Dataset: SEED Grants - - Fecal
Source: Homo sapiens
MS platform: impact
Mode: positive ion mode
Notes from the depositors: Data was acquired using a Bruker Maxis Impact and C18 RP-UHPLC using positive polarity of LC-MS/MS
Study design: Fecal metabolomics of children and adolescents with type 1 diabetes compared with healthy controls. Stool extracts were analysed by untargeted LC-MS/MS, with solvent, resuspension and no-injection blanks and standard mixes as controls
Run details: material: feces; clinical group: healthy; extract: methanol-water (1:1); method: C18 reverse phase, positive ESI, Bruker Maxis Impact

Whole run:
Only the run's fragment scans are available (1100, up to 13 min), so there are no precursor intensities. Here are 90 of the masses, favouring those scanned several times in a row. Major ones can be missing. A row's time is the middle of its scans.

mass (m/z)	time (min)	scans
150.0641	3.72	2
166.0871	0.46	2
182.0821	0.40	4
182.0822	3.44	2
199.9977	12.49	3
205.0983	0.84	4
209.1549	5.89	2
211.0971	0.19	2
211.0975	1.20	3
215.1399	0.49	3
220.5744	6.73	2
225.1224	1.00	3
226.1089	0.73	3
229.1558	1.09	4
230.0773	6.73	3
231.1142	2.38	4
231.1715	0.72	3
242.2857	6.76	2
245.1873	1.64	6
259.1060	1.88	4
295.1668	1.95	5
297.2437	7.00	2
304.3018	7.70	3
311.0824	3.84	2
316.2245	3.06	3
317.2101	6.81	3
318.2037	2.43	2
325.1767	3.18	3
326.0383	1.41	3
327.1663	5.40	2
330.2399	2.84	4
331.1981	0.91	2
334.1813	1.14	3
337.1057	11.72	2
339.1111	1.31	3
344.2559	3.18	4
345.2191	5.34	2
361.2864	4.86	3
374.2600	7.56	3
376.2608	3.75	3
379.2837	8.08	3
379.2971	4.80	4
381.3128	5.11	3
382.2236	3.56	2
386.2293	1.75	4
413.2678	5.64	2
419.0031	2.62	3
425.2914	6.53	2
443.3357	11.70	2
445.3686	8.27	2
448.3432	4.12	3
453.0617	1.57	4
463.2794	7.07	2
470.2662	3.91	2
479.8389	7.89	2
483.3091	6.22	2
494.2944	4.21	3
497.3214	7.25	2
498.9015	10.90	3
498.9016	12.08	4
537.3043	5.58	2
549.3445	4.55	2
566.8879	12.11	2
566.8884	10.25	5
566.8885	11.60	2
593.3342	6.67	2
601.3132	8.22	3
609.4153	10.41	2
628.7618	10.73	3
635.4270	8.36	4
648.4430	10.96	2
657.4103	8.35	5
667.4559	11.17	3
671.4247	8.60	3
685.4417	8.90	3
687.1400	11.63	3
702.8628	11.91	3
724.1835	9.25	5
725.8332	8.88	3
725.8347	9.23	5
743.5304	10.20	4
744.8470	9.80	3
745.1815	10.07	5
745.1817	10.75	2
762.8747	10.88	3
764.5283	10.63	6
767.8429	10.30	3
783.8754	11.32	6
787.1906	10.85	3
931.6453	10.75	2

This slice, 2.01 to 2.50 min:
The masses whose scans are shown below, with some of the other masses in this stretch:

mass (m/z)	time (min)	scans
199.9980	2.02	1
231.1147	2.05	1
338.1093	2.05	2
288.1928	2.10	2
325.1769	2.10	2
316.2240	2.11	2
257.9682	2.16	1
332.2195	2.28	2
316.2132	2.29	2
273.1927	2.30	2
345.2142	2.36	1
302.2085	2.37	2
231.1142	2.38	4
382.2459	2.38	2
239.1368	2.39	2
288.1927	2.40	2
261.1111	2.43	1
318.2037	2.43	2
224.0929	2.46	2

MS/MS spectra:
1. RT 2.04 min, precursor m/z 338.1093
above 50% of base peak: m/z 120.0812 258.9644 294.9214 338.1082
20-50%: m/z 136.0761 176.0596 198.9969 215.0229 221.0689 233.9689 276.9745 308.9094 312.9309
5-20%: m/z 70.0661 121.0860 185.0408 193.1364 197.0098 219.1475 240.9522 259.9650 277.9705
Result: Low-mass fragments fit 120.0812 C8H10N+, 70.0661 C4H8N+. Possible markers: 120.0812 (phenylalanine immonium), 70.0661 (proline immonium). No formula scored well. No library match.

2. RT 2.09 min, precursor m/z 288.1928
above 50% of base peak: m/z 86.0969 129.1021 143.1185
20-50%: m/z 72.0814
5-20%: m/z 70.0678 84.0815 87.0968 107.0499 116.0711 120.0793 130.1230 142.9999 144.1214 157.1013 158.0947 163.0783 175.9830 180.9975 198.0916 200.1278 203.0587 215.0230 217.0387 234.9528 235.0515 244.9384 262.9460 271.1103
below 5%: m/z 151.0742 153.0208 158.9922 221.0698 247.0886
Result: Likely formula C13H25N3O4 ([M+H]+, ion C13H26N3O4+). (p = 0.74).
Structure candidates for C13H25N3O4 [M+H]+, most likely first: Gly-Ile-Val, CCC(C)C(NC(=O)CN)C(=O)NC(C(=O)O)C(C)C, p=0.22; Gly-Leu-Val, CC(C)CC(NC(=O)CN)C(=O)NC(C(=O)O)C(C)C, p=0.08; Gly-Val-Ile, CCC(C)C(NC(=O)C(NC(=O)CN)C(C)C)C(=O)O, p=0.07; other, p=0.63
Peak assignments: m/z 200.1278 C10H18NO3+ loss of C3H8N2O; m/z 157.1013 C12H13+; m/z 143.1185 C7H15N2O+; m/z 130.1230 C7H16NO+; m/z 129.1021 C6H13N2O+; m/z 116.0711 C5H10NO2+; m/z 107.0499 C7H7O+; m/z 86.0969 C5H12N+; m/z 84.0815 C5H10N+; m/z 72.0814 C4H10N+

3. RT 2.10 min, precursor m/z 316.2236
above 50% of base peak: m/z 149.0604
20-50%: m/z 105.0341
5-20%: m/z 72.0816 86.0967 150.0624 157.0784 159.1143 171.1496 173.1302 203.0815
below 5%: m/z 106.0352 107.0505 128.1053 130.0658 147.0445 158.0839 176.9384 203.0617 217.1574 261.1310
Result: Ion formula probably C15H30N3O4+. (p = 0.60).
Structure candidates for C15H29N3O4 [M+H]+, most likely first: CC(C)C(N)C(=O)NC(C(=O)NC(C(=O)O)C(C)C)C(C)C, p=0.37; other, p=0.63
Peak assignments: m/z 217.1574 C10H21N2O3+ loss of C5H9NO; m/z 173.1302 C8H17N2O2+; m/z 171.1496 C9H19N2O+; m/z 159.1143 C7H15N2O2+; m/z 149.0604 C9H9O2+; m/z 105.0341 C7H5O+; m/z 86.0967 C5H12N+; m/z 72.0816 C4H10N+

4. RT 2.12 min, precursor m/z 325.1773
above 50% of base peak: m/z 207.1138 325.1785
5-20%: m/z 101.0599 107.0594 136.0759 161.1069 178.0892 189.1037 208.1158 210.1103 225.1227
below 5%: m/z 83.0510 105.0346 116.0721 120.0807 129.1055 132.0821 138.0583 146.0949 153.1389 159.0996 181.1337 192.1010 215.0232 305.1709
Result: Candidate ion formulas, none certain: C16H25N2O5+ 0.29. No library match.

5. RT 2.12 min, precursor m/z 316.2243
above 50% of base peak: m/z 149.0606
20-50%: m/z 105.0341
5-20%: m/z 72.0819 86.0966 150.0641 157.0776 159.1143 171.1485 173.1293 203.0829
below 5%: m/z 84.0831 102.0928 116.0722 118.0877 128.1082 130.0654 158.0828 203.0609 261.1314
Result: Ion formula probably C15H30N3O4+. (p = 0.60).
Structure candidates for C15H29N3O4 [M+H]+, most likely first: CC(C)C(N)C(=O)NC(C(=O)NC(C(=O)O)C(C)C)C(C)C, p=0.37; other, p=0.63
Peak assignments: m/z 173.1293 C8H17N2O2+; m/z 159.1143 C7H15N2O2+; m/z 157.0776 C10H9N2+; m/z 149.0606 C9H9O2+; m/z 128.1082 C7H14NO+; m/z 105.0341 C7H5O+; m/z 102.0928 C5H12NO+; m/z 86.0966 C5H12N+; m/z 72.0819 C4H10N+

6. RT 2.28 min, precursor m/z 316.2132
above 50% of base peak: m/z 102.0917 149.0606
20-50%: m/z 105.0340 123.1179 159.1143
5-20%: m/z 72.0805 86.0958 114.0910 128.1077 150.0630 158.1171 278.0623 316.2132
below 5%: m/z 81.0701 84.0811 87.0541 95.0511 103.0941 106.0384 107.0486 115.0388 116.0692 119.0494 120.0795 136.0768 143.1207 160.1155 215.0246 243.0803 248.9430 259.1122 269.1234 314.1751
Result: Likely formula C16H29NO5 ([M+H]+, ion C16H30NO5+). This scan alone may not settle the call. (p = 0.84).
Structure candidates for C16H29NO5 [M+H]+, most likely first: COC(=O)CCC(=O)OCCN1C(C)(C)CC(O)CC1(C)C, p=0.09; CC1(C)CC(OC(=O)CCCC(=O)O)CC(C)(C)N1CCO (in silico), p=0.03; other, p=0.88
Peak assignments: m/z 316.2132 precursor; m/z 149.0606 C9H9O2+; m/z 128.1077 C7H14NO+; m/z 123.1179 C9H15+; m/z 115.0388 C5H7O3+; m/z 114.0910 C6H12NO+; m/z 105.0340 C7H5O+; m/z 102.0917 C5H12NO+; m/z 86.0958 C5H12N+; m/z 84.0811 C5H10N+; m/z 81.0701 C6H9+; m/z 72.0805 C4H10N+

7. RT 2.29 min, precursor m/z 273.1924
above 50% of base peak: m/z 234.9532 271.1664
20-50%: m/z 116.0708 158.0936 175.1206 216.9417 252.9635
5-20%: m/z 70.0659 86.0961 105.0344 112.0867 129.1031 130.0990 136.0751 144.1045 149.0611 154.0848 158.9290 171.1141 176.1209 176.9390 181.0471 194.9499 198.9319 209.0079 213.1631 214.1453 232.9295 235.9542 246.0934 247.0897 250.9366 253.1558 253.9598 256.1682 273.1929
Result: Likely formula C12H24N4O3 ([M+H]+, ion C12H25N4O3+). Some main peaks are unassigned, so the spectrum may be mixed.

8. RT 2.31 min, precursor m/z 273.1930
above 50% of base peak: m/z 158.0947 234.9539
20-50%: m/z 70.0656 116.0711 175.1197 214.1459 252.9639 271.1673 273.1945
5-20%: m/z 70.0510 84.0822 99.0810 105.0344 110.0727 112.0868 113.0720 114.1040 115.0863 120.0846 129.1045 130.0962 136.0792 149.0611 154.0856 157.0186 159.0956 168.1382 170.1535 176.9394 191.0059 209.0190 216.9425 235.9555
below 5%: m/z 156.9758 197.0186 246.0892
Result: Likely formula C12H24N4O3 ([M+H]+, ion C12H25N4O3+).

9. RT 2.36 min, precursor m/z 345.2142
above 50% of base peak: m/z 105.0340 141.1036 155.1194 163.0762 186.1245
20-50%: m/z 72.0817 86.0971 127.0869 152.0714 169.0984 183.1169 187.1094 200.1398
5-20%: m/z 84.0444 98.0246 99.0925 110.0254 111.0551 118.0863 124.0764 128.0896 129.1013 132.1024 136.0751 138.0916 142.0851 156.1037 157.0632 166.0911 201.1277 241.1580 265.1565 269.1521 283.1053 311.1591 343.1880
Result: Low-mass fragments fit 156.1037 C8H14NO2+, 155.1194 C8H15N2O+, 141.1036 C7H13N2O+, 118.0863 C5H12NO2+, 110.0254 C5H4NO2+, 99.0925 C5H11N2+, 98.0246 C4H4NO2+, 86.0971 C5H12N+, 84.0444 C4H6NO+, 72.0817 C4H10N+. Possible markers: 86.0971 (leucine or isoleucine immonium). Candidate ion formulas, none certain: C15H29N4O5+ 0.22. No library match.

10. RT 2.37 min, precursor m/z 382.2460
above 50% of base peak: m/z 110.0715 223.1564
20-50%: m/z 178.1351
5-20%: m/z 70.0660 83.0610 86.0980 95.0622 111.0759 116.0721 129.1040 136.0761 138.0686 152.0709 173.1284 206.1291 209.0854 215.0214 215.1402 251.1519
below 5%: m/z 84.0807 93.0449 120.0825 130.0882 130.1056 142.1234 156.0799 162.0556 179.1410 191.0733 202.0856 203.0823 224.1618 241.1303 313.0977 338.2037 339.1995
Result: Likely formula C18H31N5O4 ([M+H]+, ion C18H32N5O4+). (p = 0.94). Likely class: Polypeptides.
Structure candidates for C18H31N5O4 [M+H]+, most likely first: CCC(C)C(NC(=O)C(NC(=O)C(N)Cc1cnc[nH]1)C(C)CC)C(=O)O, p=0.09; CC(C)CC(NC(=O)C(CC(C)C)NC(=O)C(N)Cc1cnc[nH]1)C(=O)O, p=0.04; CCC(C)C(NC(=O)C(N)Cc1cnc[nH]1)C(=O)NC(CC(C)C)C(=O)O, p=0.03; other, p=0.84
Peak assignments: m/z 251.1519 C12H19N4O2+; m/z 223.1564 C11H19N4O+; m/z 215.1402 C10H19N2O3+; m/z 206.1291 C11H16N3O+; m/z 178.1351 C10H16N3+; m/z 173.1284 C8H17N2O2+; m/z 152.0709 C8H10NO2+; m/z 142.1234 C8H16NO+; m/z 136.0761 C8H10NO+; m/z 130.0882 C6H12NO2+; m/z 129.1040 C6H13N2O+; m/z 120.0825 C8H10N+; m/z 116.0721 C5H10NO2+; m/z 110.0715 C5H8N3+; m/z 93.0449 C5H5N2+; m/z 86.0980 C5H12N+; m/z 84.0807 C5H10N+; m/z 83.0610 C4H7N2+; m/z 70.0660 C4H8N+

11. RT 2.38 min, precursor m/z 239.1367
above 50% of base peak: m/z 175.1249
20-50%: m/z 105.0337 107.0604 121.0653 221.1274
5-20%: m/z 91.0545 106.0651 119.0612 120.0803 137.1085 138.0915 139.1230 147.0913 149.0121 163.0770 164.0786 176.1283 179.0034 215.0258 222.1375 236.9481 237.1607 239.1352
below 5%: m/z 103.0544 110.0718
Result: Precursor loses H2O to 221.1274. Candidate ion formulas, none certain: C10H18F3N2O+ 0.09. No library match.

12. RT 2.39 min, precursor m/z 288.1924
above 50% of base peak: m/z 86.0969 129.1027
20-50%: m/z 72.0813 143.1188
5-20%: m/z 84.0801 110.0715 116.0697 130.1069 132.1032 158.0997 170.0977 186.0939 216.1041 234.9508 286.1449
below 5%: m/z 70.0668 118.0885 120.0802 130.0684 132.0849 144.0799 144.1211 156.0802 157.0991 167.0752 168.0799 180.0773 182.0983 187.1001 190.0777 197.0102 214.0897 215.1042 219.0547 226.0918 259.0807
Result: Likely formula C13H25N3O4 ([M+H]+, ion C13H26N3O4+). (p = 0.95).
Structure candidates for C13H25N3O4 [M+H]+, most likely first: Gly-Ile-Val, CCC(C)C(NC(=O)CN)C(=O)NC(C(=O)O)C(C)C, p=0.07; Gly-Val-Ile, CCC(C)C(NC(=O)C(NC(=O)CN)C(C)C)C(=O)O, p=0.06; other, p=0.87
Peak assignments: m/z 170.0977 C12H12N+; m/z 157.0991 C7H13N2O2+; m/z 143.1188 C7H15N2O+; m/z 132.1032 C6H14NO2+; m/z 129.1027 C6H13N2O+; m/z 110.0715 C5H8N3+; m/z 86.0969 C5H12N+; m/z 84.0801 C5H10N+; m/z 72.0813 C4H10N+

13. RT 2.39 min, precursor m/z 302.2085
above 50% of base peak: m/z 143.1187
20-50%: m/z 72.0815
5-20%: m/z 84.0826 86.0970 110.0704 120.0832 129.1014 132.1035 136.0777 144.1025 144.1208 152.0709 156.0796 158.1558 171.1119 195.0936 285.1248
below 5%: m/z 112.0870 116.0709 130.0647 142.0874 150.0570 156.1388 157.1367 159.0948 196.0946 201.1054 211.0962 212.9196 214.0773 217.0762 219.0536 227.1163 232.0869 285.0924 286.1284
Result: Likely formula C14H27N3O4 ([M+H]+, ion C14H28N3O4+). (p = 0.91).
Structure candidates for C14H27N3O4 [M+H]+, most likely first: Ala-Val-Ile, CCC(C)C(NC(=O)C(NC(=O)C(C)N)C(C)C)C(=O)O, p=0.16; Ala-Val-Leu, CC(C)CC(NC(=O)C(NC(=O)C(C)N)C(C)C)C(=O)O, p=0.12; other, p=0.72
Peak assignments: m/z 158.1558 C9H20NO+; m/z 152.0709 C8H10NO2+; m/z 144.1025 C7H14NO2+; m/z 143.1187 C7H15N2O+; m/z 132.1035 C6H14NO2+; m/z 116.0709 C5H10NO2+; m/z 112.0870 C5H10N3+; m/z 86.0970 C5H12N+; m/z 72.0815 C4H10N+

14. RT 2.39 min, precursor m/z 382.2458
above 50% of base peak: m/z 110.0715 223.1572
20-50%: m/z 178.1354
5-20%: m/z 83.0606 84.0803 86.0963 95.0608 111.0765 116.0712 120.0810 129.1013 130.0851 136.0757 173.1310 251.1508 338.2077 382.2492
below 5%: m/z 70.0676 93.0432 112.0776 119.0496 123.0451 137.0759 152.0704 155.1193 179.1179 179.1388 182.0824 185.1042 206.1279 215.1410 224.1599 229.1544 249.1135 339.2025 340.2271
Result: [M+H]+ of C18H31N5O4; a weak lead is CCC(C)C(NC(=O)C(Cc1cnc[nH]1)NC(=O)C(N)CC(C)C)C(=O)O or something close to it. (p = 0.51). Likely class: Polypeptides.
Peak assignments: m/z 382.2492 precursor; m/z 338.2077 C17H28N3O4+ loss of CH4N2; m/z 251.1508 C12H19N4O2+; m/z 223.1572 C11H19N4O+; m/z 178.1354 C10H16N3+; m/z 155.1193 C8H15N2O+; m/z 136.0757 C8H10NO+; m/z 120.0810 C8H10N+; m/z 116.0712 C5H10NO2+; m/z 110.0715 C5H8N3+; m/z 95.0608 C5H7N2+; m/z 86.0963 C5H12N+; m/z 84.0803 C5H10N+; m/z 83.0606 C4H7N2+

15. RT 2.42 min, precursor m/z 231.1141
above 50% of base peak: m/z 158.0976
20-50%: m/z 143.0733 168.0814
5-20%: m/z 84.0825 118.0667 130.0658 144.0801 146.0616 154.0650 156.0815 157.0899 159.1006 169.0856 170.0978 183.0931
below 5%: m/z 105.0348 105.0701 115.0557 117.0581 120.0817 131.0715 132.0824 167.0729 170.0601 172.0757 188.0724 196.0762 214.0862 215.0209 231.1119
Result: [M+H]+ of Tetrahydroharman-3-carboxylic acid (C13H14N2O2); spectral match. c1ccc2c3c([nH]c2c1)C(C)NC(C(=O)O)C3.
Peak assignments: m/z 231.1119 precursor; m/z 214.0862 C13H12NO2+ loss of NH3; m/z 196.0762 C13H10NO+ loss of H2O + NH3; m/z 188.0724 C11H10NO2+ loss of C2H5N; m/z 170.0978 C12H12N+ loss of CH3NO2; m/z 168.0814 C12H10N+ loss of CH5NO2; m/z 158.0976 C11H12N+ loss of C2H3NO2; m/z 157.0899 C11H11N+•; m/z 156.0815 C11H10N+ loss of C2H5NO2; m/z 154.0650 C11H8N+ loss of C2H7NO2; m/z 146.0616 C9H8NO+ loss of C4H7NO; m/z 143.0733 C10H9N+•; m/z 130.0658 C9H8N+ indolylmethyl (quinolinium); m/z 118.0667 C8H8N+

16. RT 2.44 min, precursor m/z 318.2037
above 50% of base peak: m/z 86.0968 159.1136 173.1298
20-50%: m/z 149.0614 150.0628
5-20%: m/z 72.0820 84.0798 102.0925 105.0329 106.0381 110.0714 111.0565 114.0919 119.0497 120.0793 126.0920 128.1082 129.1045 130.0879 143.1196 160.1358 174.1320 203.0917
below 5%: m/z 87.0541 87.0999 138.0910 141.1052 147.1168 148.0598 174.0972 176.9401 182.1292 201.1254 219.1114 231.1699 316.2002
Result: Likely formula C14H27N3O5 ([M+H]+, ion C14H28N3O5+). (p = 0.99).
Structure candidates for C14H27N3O5 [M+H]+, most likely first: Ser-Val-Ile, CCC(C)C(NC(=O)C(NC(=O)C(N)CO)C(C)C)C(=O)O, p=0.09; Ser-Leu-Val, CC(C)CC(NC(=O)C(N)CO)C(=O)NC(C(=O)O)C(C)C, p=0.06; Ser-Ile-Val, CCC(C)C(NC(=O)C(N)CO)C(=O)NC(C(=O)O)C(C)C, p=0.04; Ser-Val-Leu, CC(C)CC(NC(=O)C(NC(=O)C(N)CO)C(C)C)C(=O)O, p=0.04; other, p=0.77
Peak assignments: m/z 231.1699 C11H23N2O3+ loss of C3H5NO2; m/z 203.0917 C9H15O5+; m/z 201.1254 C9H17N2O3+; m/z 182.1292 C9H16N3O+; m/z 173.1298 C8H17N2O2+; m/z 159.1136 C7H15N2O2+; m/z 149.0614 C9H9O2+; m/z 147.1168 C11H15+; m/z 143.1196 C7H15N2O+; m/z 138.0910 C8H12NO+; m/z 130.0879 C6H12NO2+; m/z 128.1082 C7H14NO+; m/z 126.0920 C7H12NO+; m/z 119.0497 C8H7O+; m/z 114.0919 C6H12NO+; m/z 111.0565 C5H7N2O+; m/z 110.0714 C5H8N3+; m/z 102.0925 C5H12NO+; m/z 86.0968 C5H12N+; m/z 72.0820 C4H10N+

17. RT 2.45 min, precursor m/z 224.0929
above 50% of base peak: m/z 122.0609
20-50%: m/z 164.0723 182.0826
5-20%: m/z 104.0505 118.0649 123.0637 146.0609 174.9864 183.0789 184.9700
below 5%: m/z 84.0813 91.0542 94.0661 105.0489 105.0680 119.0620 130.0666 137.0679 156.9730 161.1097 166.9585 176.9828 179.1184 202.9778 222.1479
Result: Likely formula C11H13NO4 ([M+H]+, ion C11H14NO4+). (p = 0.73).
Peak assignments: m/z 182.0826 C9H12NO3+ loss of C2H2O; m/z 164.0723 C9H10NO2+ loss of C2H4O2; m/z 146.0609 C9H8NO+ loss of C2H6O3; m/z 122.0609 C7H8NO+; m/z 118.0649 C8H8N+; m/z 104.0505 C7H6N+

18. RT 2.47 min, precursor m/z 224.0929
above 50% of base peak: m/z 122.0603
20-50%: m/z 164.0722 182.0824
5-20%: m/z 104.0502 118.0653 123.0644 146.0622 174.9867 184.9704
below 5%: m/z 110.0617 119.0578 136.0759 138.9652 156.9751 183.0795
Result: Likely formula C11H13NO4 ([M+H]+, ion C11H14NO4+). (p = 0.74).
Peak assignments: m/z 182.0824 C9H12NO3+ loss of C2H2O; m/z 164.0722 C9H10NO2+ loss of C2H4O2; m/z 122.0603 C7H8NO+; m/z 118.0653 C8H8N+; m/z 104.0502 C7H6N+

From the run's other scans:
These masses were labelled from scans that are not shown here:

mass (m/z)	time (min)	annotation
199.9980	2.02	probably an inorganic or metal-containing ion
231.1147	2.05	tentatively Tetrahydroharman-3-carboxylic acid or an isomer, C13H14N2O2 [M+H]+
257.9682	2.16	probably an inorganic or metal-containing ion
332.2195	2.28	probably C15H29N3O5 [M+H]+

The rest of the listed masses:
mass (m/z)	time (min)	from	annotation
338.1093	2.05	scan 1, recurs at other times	unknown (perhaps background, or a peak's tail)
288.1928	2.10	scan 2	probably C13H25N3O4 [M+H]+
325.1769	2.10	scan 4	unknown
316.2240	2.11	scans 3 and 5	tentatively C15H30N3O4+
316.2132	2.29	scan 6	probably C16H29NO5 [M+H]+
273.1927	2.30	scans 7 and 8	probably C12H24N4O3 [M+H]+ (the spectrum may be mixed)
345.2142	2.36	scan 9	unknown
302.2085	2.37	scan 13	probably C14H27N3O4 [M+H]+
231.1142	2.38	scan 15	putatively Tetrahydroharman-3-carboxylic acid, C13H14N2O2 [M+H]+
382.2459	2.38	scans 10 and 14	tentatively CCC(C)C(NC(=O)C(Cc1cnc[nH]1)NC(=O)C(N)CC(C)C)C(=O)O or an isomer, C18H31N5O4 [M+H]+
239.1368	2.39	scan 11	unknown
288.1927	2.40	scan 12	probably C13H25N3O4 [M+H]+
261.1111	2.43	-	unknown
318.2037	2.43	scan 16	probably C14H27N3O5 [M+H]+
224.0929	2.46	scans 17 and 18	probably C11H13NO4 [M+H]+